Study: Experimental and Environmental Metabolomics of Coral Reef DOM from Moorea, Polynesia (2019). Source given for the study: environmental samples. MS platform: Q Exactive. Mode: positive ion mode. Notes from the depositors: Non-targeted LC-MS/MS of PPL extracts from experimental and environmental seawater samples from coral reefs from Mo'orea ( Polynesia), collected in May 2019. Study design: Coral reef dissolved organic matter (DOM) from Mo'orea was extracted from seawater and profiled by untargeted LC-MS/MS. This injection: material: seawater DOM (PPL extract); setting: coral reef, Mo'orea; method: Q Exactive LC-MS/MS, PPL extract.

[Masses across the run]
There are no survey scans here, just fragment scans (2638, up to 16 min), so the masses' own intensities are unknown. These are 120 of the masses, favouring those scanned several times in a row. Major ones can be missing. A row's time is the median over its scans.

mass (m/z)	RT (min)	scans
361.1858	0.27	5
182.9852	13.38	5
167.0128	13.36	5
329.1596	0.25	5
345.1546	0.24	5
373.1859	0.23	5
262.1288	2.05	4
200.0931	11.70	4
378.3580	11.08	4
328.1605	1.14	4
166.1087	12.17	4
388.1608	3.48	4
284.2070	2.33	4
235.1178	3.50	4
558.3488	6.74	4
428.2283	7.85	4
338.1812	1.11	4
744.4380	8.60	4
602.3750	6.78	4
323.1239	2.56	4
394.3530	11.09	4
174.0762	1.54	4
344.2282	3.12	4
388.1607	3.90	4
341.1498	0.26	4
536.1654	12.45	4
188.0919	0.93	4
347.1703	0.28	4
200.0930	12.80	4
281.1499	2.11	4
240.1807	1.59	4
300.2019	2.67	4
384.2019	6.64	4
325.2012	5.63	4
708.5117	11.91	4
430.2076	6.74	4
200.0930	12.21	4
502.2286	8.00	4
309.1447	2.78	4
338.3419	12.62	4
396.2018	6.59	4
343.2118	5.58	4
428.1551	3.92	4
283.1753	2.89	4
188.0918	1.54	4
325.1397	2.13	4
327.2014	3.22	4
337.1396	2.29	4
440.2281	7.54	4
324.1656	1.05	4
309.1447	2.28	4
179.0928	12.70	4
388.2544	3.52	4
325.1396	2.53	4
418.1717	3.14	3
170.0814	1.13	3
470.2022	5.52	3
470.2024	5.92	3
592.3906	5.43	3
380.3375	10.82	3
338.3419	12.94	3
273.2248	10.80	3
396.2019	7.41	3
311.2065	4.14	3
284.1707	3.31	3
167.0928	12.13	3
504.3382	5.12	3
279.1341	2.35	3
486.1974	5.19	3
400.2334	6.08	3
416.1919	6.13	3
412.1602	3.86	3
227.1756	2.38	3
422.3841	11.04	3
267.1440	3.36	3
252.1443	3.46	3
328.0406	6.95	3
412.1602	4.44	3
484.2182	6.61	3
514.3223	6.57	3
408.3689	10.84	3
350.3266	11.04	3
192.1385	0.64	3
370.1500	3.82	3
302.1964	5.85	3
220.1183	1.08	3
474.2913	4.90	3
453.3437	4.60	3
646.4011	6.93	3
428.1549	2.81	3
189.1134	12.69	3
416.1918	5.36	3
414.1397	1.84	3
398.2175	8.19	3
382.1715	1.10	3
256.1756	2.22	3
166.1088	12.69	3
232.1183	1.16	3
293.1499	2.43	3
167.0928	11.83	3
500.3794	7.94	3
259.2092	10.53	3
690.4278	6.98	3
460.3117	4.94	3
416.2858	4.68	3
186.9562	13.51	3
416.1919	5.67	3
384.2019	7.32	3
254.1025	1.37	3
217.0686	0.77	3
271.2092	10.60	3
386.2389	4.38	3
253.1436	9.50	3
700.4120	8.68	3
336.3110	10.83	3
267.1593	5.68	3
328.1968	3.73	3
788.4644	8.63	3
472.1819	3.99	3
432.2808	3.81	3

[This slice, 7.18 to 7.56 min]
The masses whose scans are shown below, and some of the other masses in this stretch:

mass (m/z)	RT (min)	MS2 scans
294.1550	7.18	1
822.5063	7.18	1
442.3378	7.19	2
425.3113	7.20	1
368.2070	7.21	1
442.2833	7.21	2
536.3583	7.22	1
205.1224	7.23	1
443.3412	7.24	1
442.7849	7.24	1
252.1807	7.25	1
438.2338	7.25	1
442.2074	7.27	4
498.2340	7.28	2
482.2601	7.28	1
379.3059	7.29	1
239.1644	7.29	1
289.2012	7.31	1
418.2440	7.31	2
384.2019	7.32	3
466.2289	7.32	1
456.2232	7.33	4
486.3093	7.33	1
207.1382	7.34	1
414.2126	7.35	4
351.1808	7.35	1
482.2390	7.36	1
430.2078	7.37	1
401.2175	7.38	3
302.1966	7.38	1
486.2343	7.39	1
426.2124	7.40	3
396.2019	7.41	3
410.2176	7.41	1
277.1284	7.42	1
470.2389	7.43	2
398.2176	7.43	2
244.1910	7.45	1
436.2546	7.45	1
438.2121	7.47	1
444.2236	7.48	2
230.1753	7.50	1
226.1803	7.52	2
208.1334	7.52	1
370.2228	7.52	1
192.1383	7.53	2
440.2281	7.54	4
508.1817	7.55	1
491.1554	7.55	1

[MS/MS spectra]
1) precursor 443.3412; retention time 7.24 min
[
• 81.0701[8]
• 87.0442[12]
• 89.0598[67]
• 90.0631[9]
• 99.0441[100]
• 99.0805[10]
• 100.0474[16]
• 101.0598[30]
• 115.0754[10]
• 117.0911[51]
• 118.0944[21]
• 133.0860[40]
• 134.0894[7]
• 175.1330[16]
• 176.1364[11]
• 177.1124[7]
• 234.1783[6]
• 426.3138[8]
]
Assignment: [M+NH4]+ of C21H44O8; a weak lead is PPG (7), CC(O)COC(C)COC(C)COC(C)COC(C)COC(C)COC(C)CO or something close to it. The selected precursor is its M+1 isotope peak. Confidence 0.64.

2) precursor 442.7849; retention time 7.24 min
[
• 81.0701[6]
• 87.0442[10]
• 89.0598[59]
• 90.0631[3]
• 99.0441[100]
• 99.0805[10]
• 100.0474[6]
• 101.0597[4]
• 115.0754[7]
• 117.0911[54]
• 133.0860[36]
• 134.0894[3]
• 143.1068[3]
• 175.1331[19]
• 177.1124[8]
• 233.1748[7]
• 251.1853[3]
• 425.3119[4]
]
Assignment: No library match. Formula: undetermined. Fragments with one fitting formula: 133.0860 C6H13O3+, 117.0911 C6H13O2+, 115.0754 C6H11O2+, 99.0805 C6H11O+, 99.0441 C5H7O2+, 89.0598 C4H9O2+, 87.0442 C4H7O2+, 81.0701 C6H9+. Commonly read as 133.0860 (polyethylene glycol unit), 89.0598 (polyethylene glycol unit), though other structures fit.

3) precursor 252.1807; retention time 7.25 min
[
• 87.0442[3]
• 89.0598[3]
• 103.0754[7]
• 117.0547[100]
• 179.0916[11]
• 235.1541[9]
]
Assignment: Ion formula C11H26NO5+; adduct and structure open. Confidence 1.00.
Peaks:
103.0754 C5H11O2+ loss of C6H15NO3
117.0547 C5H9O3+
179.0916 C7H15O5+ loss of C4H11N
235.1541 C11H23O5+ loss of NH3

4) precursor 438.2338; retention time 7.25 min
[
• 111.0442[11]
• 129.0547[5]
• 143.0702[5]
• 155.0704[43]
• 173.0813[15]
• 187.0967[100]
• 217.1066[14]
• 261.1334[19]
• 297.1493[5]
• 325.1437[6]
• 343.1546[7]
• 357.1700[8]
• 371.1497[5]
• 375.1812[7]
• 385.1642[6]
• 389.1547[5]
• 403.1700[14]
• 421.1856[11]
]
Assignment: Ion C19H36NO10+, likely [M+NH4]+ of C19H32O10; structure open. Confidence 0.98. Class: Carboxylic acids and derivatives.
Peaks:
111.0442 C6H7O2+
129.0547 C6H9O3+
143.0702 C7H11O3+
155.0704 C8H11O3+
173.0813 C8H13O4+
187.0967 C9H15O4+
217.1066 C10H17O5+
261.1334 C12H21O6+ loss of C7H15NO4

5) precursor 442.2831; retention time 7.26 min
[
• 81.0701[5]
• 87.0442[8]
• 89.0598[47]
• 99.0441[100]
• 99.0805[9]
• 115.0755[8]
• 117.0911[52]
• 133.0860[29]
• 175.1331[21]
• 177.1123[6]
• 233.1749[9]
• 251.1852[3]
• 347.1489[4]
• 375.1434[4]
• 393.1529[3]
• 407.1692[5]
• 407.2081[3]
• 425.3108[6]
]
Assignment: Best ion formula, uncertain: C20H44NO7S+. This ion alone may not settle the call. Confidence 0.52.
Peaks:
81.0701 C6H9+
87.0442 C4H7O2+
89.0598 C4H9O2+
99.0441 C5H7O2+
99.0805 C6H11O+
115.0755 C6H11O2+
117.0911 C6H13O2+
133.0860 C6H13O3+
175.1331 C9H19O3+
177.1123 C8H17O4+
233.1749 C12H25O4+

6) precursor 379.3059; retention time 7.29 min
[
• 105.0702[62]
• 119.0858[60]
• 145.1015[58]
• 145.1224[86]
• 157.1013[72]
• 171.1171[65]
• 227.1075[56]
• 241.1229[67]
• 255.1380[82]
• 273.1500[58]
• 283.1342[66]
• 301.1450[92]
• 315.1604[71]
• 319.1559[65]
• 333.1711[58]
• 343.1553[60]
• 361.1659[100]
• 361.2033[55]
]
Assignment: Best ion formula, uncertain: C20H43O6+. This spectrum alone may not be enough to confirm it.

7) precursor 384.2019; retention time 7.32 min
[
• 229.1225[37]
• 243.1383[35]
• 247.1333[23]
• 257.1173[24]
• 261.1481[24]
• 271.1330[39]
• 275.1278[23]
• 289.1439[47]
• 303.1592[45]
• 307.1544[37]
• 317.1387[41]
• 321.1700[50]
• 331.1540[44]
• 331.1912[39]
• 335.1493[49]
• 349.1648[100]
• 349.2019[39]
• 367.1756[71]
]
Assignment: Ion C19H30NO7+, likely [M+NH4]+ of C19H26O7; structure open. Confidence 0.97.
Peaks:
243.1383 C16H19O2+
247.1333 C15H19O3+ loss of C4H11NO4
257.1173 C16H17O3+
261.1481 C16H21O3+ loss of C3H9NO4
271.1330 C17H19O3+
275.1278 C16H19O4+
289.1439 C17H21O4+
303.1592 C18H23O4+
307.1544 C17H23O5+ loss of C2H7NO2
317.1387 C18H21O5+
321.1700 C18H25O5+ loss of CH5NO2
331.1540 C19H23O5+ loss of 2 H2O + NH3
335.1493 C18H23O6+
349.1648 C19H25O6+ loss of H2O + NH3
367.1756 C19H27O7+ loss of NH3

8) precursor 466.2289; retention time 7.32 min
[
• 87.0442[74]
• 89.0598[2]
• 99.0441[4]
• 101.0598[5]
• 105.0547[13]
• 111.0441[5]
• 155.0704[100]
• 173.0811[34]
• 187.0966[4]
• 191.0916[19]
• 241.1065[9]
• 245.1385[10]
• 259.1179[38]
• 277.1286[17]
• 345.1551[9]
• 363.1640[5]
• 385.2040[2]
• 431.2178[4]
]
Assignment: [M+NH4]+ of C20H32O11, probably CC(O)CC(=O)OC(C)CC(=O)OC(C)CC(=O)OC(C)CC(=O)OC(C)CC(=O)O. Confidence 0.72.
Peaks:
87.0442 C4H7O2+
99.0441 C5H7O2+
101.0598 C5H9O2+
105.0547 C4H9O3+
111.0441 C6H7O2+
155.0704 C8H11O3+
173.0811 C8H13O4+
187.0966 C9H15O4+
191.0916 C8H15O5+
241.1065 C12H17O5+
245.1385 C12H21O5+
259.1179 C12H19O6+
277.1286 C12H21O7+ loss of C8H15NO4
345.1551 C16H25O8+ loss of C4H11NO3
363.1640 C16H27O9+ loss of C4H9NO2
Structure candidates for C20H32O11 [M+NH4]+, most likely first:
CC(O)CC(=O)OC(C)CC(=O)OC(C)CC(=O)OC(C)CC(=O)OC(C)CC(=O)O, p=0.72
not listed, p=0.28

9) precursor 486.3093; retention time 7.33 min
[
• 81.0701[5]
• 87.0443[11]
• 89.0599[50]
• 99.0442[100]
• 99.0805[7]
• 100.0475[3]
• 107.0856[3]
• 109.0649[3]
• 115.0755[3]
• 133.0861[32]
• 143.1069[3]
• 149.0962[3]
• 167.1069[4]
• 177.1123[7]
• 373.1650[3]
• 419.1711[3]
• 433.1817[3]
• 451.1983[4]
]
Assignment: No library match. Formula: undetermined. Fragments with one fitting formula: 133.0861 C6H13O3+, 99.0805 C6H11O+, 99.0442 C5H7O2+, 89.0599 C4H9O2+, 87.0443 C4H7O2+, 81.0701 C6H9+. Commonly read as 133.0861 (polyethylene glycol unit), 89.0599 (polyethylene glycol unit), though other structures fit.

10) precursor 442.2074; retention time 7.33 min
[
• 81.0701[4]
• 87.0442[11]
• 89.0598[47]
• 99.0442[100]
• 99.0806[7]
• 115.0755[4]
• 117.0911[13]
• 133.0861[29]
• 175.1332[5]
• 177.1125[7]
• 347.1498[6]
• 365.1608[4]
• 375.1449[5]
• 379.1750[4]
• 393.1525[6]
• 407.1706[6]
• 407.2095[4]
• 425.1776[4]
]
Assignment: Ion C21H32NO9+, likely [M+NH4]+ of C21H28O9; structure open. Confidence 0.95.
Peaks:
81.0701 C6H9+
87.0442 C4H7O2+
89.0598 C4H9O2+
99.0442 C5H7O2+
99.0806 C6H11O+
115.0755 C6H11O2+
117.0911 C6H13O2+
133.0861 C6H13O3+
175.1332 C9H19O3+
177.1125 C8H17O4+
347.1498 C19H23O6+
375.1449 C20H23O7+
379.1750 C20H27O7+ loss of CH5NO2
407.1706 C21H27O8+ loss of H2O + NH3

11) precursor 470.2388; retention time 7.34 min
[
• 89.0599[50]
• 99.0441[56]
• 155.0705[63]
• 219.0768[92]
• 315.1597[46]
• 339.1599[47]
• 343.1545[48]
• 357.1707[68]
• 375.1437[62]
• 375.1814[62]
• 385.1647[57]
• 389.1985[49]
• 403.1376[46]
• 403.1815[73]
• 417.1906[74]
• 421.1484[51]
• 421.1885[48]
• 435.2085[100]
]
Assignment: Ion C23H36NO9+, likely [M+NH4]+ of C23H32O9; structure open. Confidence 0.96.
Peaks:
89.0599 C4H9O2+
99.0441 C5H7O2+
155.0705 C8H11O3+
339.1599 C21H23O4+
343.1545 C20H23O5+
357.1707 C21H25O5+
375.1437 C20H23O7+
375.1814 C21H27O6+
385.1647 C22H25O6+
417.1906 C23H29O7+ loss of 2 H2O + NH3

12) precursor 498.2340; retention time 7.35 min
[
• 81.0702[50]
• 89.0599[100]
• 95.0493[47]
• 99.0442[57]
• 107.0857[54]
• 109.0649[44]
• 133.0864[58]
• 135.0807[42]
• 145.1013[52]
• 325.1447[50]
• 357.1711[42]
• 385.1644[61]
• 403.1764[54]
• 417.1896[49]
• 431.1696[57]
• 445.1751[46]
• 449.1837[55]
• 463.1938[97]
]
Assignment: Best ion formula, uncertain: C24H36NO10+. Confidence 0.78.
Peaks:
81.0702 C6H9+
89.0599 C4H9O2+
95.0493 C6H7O+
99.0442 C5H7O2+
107.0857 C8H11+
109.0649 C7H9O+
133.0864 C6H13O3+
135.0807 C9H11O+
145.1013 C11H13+
357.1711 C21H25O5+
385.1644 C22H25O6+
403.1764 C22H27O7+
431.1696 C23H27O8+

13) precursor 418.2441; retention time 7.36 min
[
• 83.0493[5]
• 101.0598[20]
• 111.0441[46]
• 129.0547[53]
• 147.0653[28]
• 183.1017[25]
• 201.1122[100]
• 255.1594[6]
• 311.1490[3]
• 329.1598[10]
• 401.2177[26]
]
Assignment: [M+NH4]+ of C20H32O8. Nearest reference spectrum (AA-BD)2 cylic, O=C1CCCCC(=O)OCCCCOC(=O)CCCCC(=O)OCCCCO1; the fit is partial, so an isomer is as likely.
Peaks:
83.0493 C5H7O+
101.0598 C5H9O2+
111.0441 C6H7O2+
129.0547 C6H9O3+
147.0653 C6H11O4+
183.1017 C10H15O3+
201.1122 C10H17O4+
255.1594 C14H23O4+ loss of C6H13NO4
401.2177 C20H33O8+ loss of NH3

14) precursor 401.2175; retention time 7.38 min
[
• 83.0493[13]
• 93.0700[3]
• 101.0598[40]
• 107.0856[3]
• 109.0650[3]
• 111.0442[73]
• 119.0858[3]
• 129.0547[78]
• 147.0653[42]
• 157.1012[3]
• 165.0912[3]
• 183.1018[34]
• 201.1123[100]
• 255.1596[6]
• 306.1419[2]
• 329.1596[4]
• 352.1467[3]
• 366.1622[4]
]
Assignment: Ion formula C20H33O8+; adduct and structure open. Confidence 1.00.
Peaks:
83.0493 C5H7O+
101.0598 C5H9O2+
111.0442 C6H7O2+
129.0547 C6H9O3+
147.0653 C6H11O4+
183.1018 C10H15O3+
201.1123 C10H17O4+
255.1596 C14H23O4+ loss of C6H10O4

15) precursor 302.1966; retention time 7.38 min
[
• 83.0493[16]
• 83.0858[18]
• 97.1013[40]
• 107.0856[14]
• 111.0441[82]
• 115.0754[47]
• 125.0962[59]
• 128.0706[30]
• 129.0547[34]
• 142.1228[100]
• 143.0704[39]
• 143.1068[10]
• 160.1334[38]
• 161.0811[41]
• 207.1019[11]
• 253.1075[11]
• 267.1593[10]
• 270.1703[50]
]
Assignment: Ion formula C15H28NO5+; adduct and structure open. Confidence 1.00.
Peaks:
83.0493 C5H7O+
83.0858 C6H11+
97.1013 C7H13+
107.0856 C8H11+ loss of C7H17NO5
111.0441 C6H7O2+ loss of C9H21NO3
115.0754 C6H11O2+ loss of C9H17NO3
125.0962 C8H13O+ loss of C7H15NO4
128.0706 C6H10NO2+ loss of C9H18O3
129.0547 C6H9O3+ loss of C9H19NO2
142.1228 C8H16NO+ loss of C7H12O4
143.0704 C7H11O3+ loss of C8H17NO2
143.1068 C8H15O2+ loss of C7H13NO3
160.1334 C8H18NO2+ loss of C7H10O3
161.0811 C7H13O4+ loss of C8H15NO
207.1019 C12H15O3+
267.1593 C15H23O4+ loss of H2O + NH3
270.1703 C14H24NO4+ loss of CH4O

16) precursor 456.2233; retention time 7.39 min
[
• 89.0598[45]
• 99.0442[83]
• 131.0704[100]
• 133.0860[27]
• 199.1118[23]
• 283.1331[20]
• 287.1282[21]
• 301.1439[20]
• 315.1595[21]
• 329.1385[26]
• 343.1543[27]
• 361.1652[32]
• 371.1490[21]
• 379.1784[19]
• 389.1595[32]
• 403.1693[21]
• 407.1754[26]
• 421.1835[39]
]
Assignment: Ion C22H34NO9+, likely [M+NH4]+ of C22H30O9; structure open. Confidence 0.98.
Peaks:
89.0598 C4H9O2+
99.0442 C5H7O2+
131.0704 C6H11O3+
133.0860 C6H13O3+
199.1118 C14H15O+
315.1595 C19H23O4+
329.1385 C19H21O5+
343.1543 C20H23O5+
361.1652 C20H25O6+
371.1490 C21H23O6+
389.1595 C21H25O7+
Structure candidates for C22H30O9 [M+NH4]+, most likely first:
COC1C(=O)OC2OC34C(=O)OC5CC(C(C)(C)C)C21C53CC1OC(O)C(C)C14OC, p=0.15
not listed, p=0.85

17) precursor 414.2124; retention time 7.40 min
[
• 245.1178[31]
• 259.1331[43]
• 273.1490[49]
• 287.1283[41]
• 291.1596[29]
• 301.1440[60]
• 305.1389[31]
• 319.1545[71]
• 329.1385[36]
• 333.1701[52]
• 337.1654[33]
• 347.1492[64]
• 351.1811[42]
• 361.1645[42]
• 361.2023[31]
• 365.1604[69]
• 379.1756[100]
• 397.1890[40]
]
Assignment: Ion C20H32NO8+, likely [M+NH4]+ of C20H28O8; structure open. Confidence 0.96.
Peaks:
273.1490 C17H21O3+
287.1283 C17H19O4+
291.1596 C17H23O4+ loss of C3H9NO4
301.1440 C18H21O4+
305.1389 C17H21O5+
319.1545 C18H23O5+
329.1385 C19H21O5+
333.1701 C19H25O5+
337.1654 C18H25O6+ loss of C2H7NO2
347.1492 C19H23O6+
351.1811 C19H27O6+ loss of CH5NO2
361.1645 C20H25O6+ loss of 2 H2O + NH3
365.1604 C19H25O7+
379.1756 C20H27O7+ loss of H2O + NH3

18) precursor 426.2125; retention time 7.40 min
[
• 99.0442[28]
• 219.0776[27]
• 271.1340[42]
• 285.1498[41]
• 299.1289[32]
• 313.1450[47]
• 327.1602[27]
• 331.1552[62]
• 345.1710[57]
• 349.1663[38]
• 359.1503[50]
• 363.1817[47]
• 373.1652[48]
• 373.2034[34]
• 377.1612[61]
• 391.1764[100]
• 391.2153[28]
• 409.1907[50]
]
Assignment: Ion C21H32NO8+, likely [M+NH4]+ of C21H28O8; structure open. Confidence 0.94.
Peaks:
99.0442 C5H7O2+
285.1498 C18H21O3+
299.1289 C18H19O4+
327.1602 C20H23O4+
331.1552 C19H23O5+
345.1710 C20H25O5+
359.1503 C20H23O6+
363.1817 C20H27O6+ loss of CH5NO2
373.1652 C21H25O6+ loss of 2 H2O + NH3
377.1612 C20H25O7+
391.1764 C21H27O7+ loss of H2O + NH3

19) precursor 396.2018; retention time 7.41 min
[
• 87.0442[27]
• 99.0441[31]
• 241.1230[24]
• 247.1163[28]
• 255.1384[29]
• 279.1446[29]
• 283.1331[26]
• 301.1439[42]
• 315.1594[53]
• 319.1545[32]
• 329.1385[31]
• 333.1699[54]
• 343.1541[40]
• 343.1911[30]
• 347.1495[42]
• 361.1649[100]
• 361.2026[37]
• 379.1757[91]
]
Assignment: Ion C20H30NO7+, likely [M+NH4]+ of C20H26O7; structure open. Confidence 0.96.
Peaks:
87.0442 C4H7O2+
99.0441 C5H7O2+
255.1384 C17H19O2+
279.1446 C12H23O7+ loss of C8H7N
283.1331 C18H19O3+
301.1439 C18H21O4+
315.1594 C19H23O4+
319.1545 C18H23O5+ loss of C2H7NO2
329.1385 C19H21O5+
333.1699 C19H25O5+ loss of CH5NO2
343.1541 C20H23O5+ loss of 2 H2O + NH3
347.1495 C19H23O6+
361.1649 C20H25O6+ loss of H2O + NH3
379.1757 C20H27O7+ loss of NH3

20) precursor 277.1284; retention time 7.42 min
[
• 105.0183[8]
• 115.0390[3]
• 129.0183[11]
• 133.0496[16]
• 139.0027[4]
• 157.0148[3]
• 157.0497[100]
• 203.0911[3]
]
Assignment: Triethyl citrate, C12H20O7, [M+H]+, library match (level 2). SMILES CCOC(=O)CC(O)(CC(=O)OCC)C(=O)OCC.
Peaks:
105.0183 C3H5O4+ loss of C9H16O3
115.0390 C5H7O3+ loss of C7H14O4
129.0183 C5H5O4+ loss of C7H16O3
133.0496 C5H9O4+ loss of C7H12O3
157.0497 C7H9O4+ loss of C5H12O3
203.0911 C9H15O5+ loss of C3H6O2

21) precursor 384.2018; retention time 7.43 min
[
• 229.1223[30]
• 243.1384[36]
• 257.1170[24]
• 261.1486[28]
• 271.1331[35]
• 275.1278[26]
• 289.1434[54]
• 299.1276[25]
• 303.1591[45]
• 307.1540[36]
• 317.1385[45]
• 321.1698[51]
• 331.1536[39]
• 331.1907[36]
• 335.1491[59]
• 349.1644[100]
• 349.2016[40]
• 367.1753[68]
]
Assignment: Ion C19H30NO7+, likely [M+NH4]+ of C19H26O7; structure open. Confidence 0.98.
Peaks:
243.1384 C16H19O2+
257.1170 C16H17O3+
261.1486 C16H21O3+ loss of C3H9NO4
271.1331 C17H19O3+
275.1278 C16H19O4+
289.1434 C17H21O4+
299.1276 C18H19O4+
303.1591 C18H23O4+
307.1540 C17H23O5+ loss of C2H7NO2
317.1385 C18H21O5+
321.1698 C18H25O5+ loss of CH5NO2
331.1536 C19H23O5+ loss of 2 H2O + NH3
335.1491 C18H23O6+
349.1644 C19H25O6+ loss of H2O + NH3
367.1753 C19H27O7+ loss of NH3

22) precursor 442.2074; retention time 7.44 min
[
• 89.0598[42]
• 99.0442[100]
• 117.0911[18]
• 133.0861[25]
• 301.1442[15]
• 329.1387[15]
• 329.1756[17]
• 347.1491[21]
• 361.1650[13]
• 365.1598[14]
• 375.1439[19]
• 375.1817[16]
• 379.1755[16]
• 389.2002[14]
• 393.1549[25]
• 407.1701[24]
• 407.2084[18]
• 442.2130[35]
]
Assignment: Ion C21H32NO9+, likely [M+NH4]+ of C21H28O9; structure open. Confidence 0.97.
Peaks:
89.0598 C4H9O2+
99.0442 C5H7O2+
117.0911 C6H13O2+
133.0861 C6H13O3+
301.1442 C18H21O4+
329.1387 C19H21O5+
329.1756 C20H25O4+
347.1491 C19H23O6+
361.1650 C20H25O6+
365.1598 C19H25O7+ loss of C2H7NO2
375.1439 C20H23O7+
379.1755 C20H27O7+ loss of CH5NO2
393.1549 C20H25O8+
407.1701 C21H27O8+ loss of H2O + NH3

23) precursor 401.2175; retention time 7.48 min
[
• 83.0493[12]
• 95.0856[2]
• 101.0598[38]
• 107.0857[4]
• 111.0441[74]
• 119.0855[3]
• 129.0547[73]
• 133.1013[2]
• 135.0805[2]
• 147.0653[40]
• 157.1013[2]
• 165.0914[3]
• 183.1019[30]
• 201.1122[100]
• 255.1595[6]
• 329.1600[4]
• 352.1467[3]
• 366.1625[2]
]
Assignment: Ion formula C20H33O8+; adduct and structure open. Confidence 1.00. Class: Carboxylic acids and derivatives.
Peaks:
83.0493 C5H7O+
101.0598 C5H9O2+
111.0441 C6H7O2+
129.0547 C6H9O3+
147.0653 C6H11O4+
183.1019 C10H15O3+
201.1122 C10H17O4+
255.1595 C14H23O4+ loss of C6H10O4

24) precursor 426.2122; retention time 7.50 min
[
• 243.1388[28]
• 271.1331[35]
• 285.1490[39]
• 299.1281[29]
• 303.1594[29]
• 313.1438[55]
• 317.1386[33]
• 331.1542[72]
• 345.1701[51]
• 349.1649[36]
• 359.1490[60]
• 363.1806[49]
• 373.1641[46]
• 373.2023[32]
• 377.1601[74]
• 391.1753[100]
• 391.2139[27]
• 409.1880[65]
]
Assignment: Ion C21H32NO8+, likely [M+NH4]+ of C21H28O8; structure open. Confidence 0.94.
Peaks:
243.1388 C16H19O2+ loss of C5H13NO6
285.1490 C18H21O3+
299.1281 C18H19O4+
303.1594 C18H23O4+ loss of C3H9NO4
313.1438 C19H21O4+
317.1386 C18H21O5+
331.1542 C19H23O5+
345.1701 C20H25O5+
349.1649 C19H25O6+ loss of C2H7NO2
359.1490 C20H23O6+
363.1806 C20H27O6+ loss of CH5NO2
373.1641 C21H25O6+ loss of 2 H2O + NH3
377.1601 C20H25O7+
391.1753 C21H27O7+ loss of H2O + NH3

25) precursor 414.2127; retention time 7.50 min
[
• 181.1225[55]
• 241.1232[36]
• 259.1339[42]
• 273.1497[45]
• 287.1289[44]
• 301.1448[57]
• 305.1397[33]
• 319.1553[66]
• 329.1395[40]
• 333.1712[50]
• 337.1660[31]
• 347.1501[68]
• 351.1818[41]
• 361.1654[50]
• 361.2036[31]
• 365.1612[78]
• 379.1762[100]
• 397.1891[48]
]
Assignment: Ion C20H32NO8+, likely [M+NH4]+ of C20H28O8; structure open. Confidence 0.98.
Peaks:
181.1225 C11H17O2+
273.1497 C17H21O3+
287.1289 C17H19O4+
301.1448 C18H21O4+
305.1397 C17H21O5+
319.1553 C18H23O5+
329.1395 C19H21O5+
333.1712 C19H25O5+
337.1660 C18H25O6+ loss of C2H7NO2
347.1501 C19H23O6+
351.1818 C19H27O6+ loss of CH5NO2
361.1654 C20H25O6+ loss of 2 H2O + NH3
365.1612 C19H25O7+
379.1762 C20H27O7+ loss of H2O + NH3

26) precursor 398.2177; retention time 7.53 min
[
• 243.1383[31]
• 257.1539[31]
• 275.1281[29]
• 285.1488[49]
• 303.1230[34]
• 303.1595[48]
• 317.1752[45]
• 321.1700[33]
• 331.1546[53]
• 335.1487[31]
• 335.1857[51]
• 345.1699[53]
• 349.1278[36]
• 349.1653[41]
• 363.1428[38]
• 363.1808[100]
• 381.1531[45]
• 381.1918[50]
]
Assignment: Ion C20H32NO7+, likely [M+NH4]+ of C20H28O7; structure open. Confidence 0.95.
Peaks:
257.1539 C17H21O2+
285.1488 C18H21O3+
303.1230 C17H19O5+
303.1595 C18H23O4+
317.1752 C19H25O4+
321.1700 C18H25O5+ loss of C2H7NO2
331.1546 C19H23O5+
335.1487 C18H23O6+
335.1857 C19H27O5+ loss of CH5NO2
345.1699 C20H25O5+ loss of 2 H2O + NH3
349.1653 C19H25O6+
363.1808 C20H27O6+ loss of H2O + NH3
381.1918 C20H29O7+ loss of NH3

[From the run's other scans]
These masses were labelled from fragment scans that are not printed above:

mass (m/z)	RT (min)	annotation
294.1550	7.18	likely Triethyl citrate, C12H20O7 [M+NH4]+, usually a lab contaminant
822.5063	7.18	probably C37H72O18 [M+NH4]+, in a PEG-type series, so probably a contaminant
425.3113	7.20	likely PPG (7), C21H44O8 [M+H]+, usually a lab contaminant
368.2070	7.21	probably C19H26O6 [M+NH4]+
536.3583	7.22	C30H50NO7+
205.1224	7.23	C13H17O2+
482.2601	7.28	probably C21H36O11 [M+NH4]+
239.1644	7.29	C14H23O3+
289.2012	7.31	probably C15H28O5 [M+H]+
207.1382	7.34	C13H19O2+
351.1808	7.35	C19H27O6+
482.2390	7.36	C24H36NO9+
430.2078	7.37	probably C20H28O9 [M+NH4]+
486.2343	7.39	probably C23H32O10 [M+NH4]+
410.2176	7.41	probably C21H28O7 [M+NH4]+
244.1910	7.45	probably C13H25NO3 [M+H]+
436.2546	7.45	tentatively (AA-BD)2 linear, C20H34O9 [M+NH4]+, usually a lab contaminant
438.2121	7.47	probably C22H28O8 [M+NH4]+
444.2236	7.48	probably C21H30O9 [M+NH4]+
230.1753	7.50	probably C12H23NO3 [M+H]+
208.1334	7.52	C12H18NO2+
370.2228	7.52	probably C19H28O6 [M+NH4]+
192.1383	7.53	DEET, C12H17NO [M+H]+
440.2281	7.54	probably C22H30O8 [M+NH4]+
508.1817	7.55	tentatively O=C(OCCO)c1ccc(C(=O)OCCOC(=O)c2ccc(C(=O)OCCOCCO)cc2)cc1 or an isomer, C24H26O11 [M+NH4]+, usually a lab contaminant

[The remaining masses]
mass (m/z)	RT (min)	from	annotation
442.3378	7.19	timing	probably [M+NH4]+ of the molecule that gives 425.3113 (likely PPG (7)), usually a lab contaminant
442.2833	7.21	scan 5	tentatively C20H44NO7S+
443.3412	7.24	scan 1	perhaps an isotope peak of C21H48NO8+
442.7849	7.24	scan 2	not assigned
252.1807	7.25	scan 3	C11H26NO5+
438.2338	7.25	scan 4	probably C19H32O10 [M+NH4]+
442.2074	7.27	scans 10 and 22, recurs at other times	probably C21H28O9 [M+NH4]+ (perhaps background, or a peak's tail)
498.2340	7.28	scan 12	tentatively C24H36NO10+
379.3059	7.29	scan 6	tentatively C20H43O6+
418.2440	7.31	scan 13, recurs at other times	tentatively (AA-BD)2 cylic or an isomer, C20H32O8 [M+NH4]+, usually a lab contaminant (perhaps background, or a peak's tail)
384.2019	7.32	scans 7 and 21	probably C19H26O7 [M+NH4]+
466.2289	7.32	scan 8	likely CC(O)CC(=O)OC(C)CC(=O)OC(C)CC(=O)OC(C)CC(=O)OC(C)CC(=O)O, C20H32O11 [M+NH4]+
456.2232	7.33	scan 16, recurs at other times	probably C22H30O9 [M+NH4]+ (perhaps background, or a peak's tail)
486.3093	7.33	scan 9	not assigned
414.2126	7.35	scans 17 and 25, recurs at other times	probably C20H28O8 [M+NH4]+ (perhaps background, or a peak's tail)
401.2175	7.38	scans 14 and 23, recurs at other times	C20H33O8+ (perhaps background, or a peak's tail)
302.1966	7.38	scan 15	C15H28NO5+
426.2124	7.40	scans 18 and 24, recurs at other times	probably C21H28O8 [M+NH4]+ (perhaps background, or a peak's tail)
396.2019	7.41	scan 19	probably C20H26O7 [M+NH4]+
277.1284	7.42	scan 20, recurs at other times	putatively Triethyl citrate, C12H20O7 [M+H]+, usually a lab contaminant (perhaps background, or a peak's tail)
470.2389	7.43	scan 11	probably C23H32O9 [M+NH4]+
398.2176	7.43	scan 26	probably C20H28O7 [M+NH4]+
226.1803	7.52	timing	probably [M+H-H2O]+ of the molecule that gives 244.1910 (C13H25NO3)
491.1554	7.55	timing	probably [M+H]+ of the molecule that gives 508.1817 (C24H26O11), usually a lab contaminant

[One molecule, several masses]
- At 7.20 min, 2 masses probably come from one molecule, likely PPG (7) (C21H44O8), usually a lab contaminant: 425.3113 [M+H]+ and 442.3378 [M+NH4]+.
- At 7.45 min, 2 masses probably come from one molecule, C13H25NO3: 244.1910 [M+H]+ and 226.1803 [M+H-H2O]+.
- At 7.55 min, 2 masses probably come from one molecule, tentatively O=C(OCCO)c1ccc(C(=O)OCCOC(=O)c2ccc(C(=O)OCCOCCO)cc2)cc1 or an isomer (C24H26O11), usually a lab contaminant: 508.1817 [M+NH4]+ and 491.1554 [M+H]+.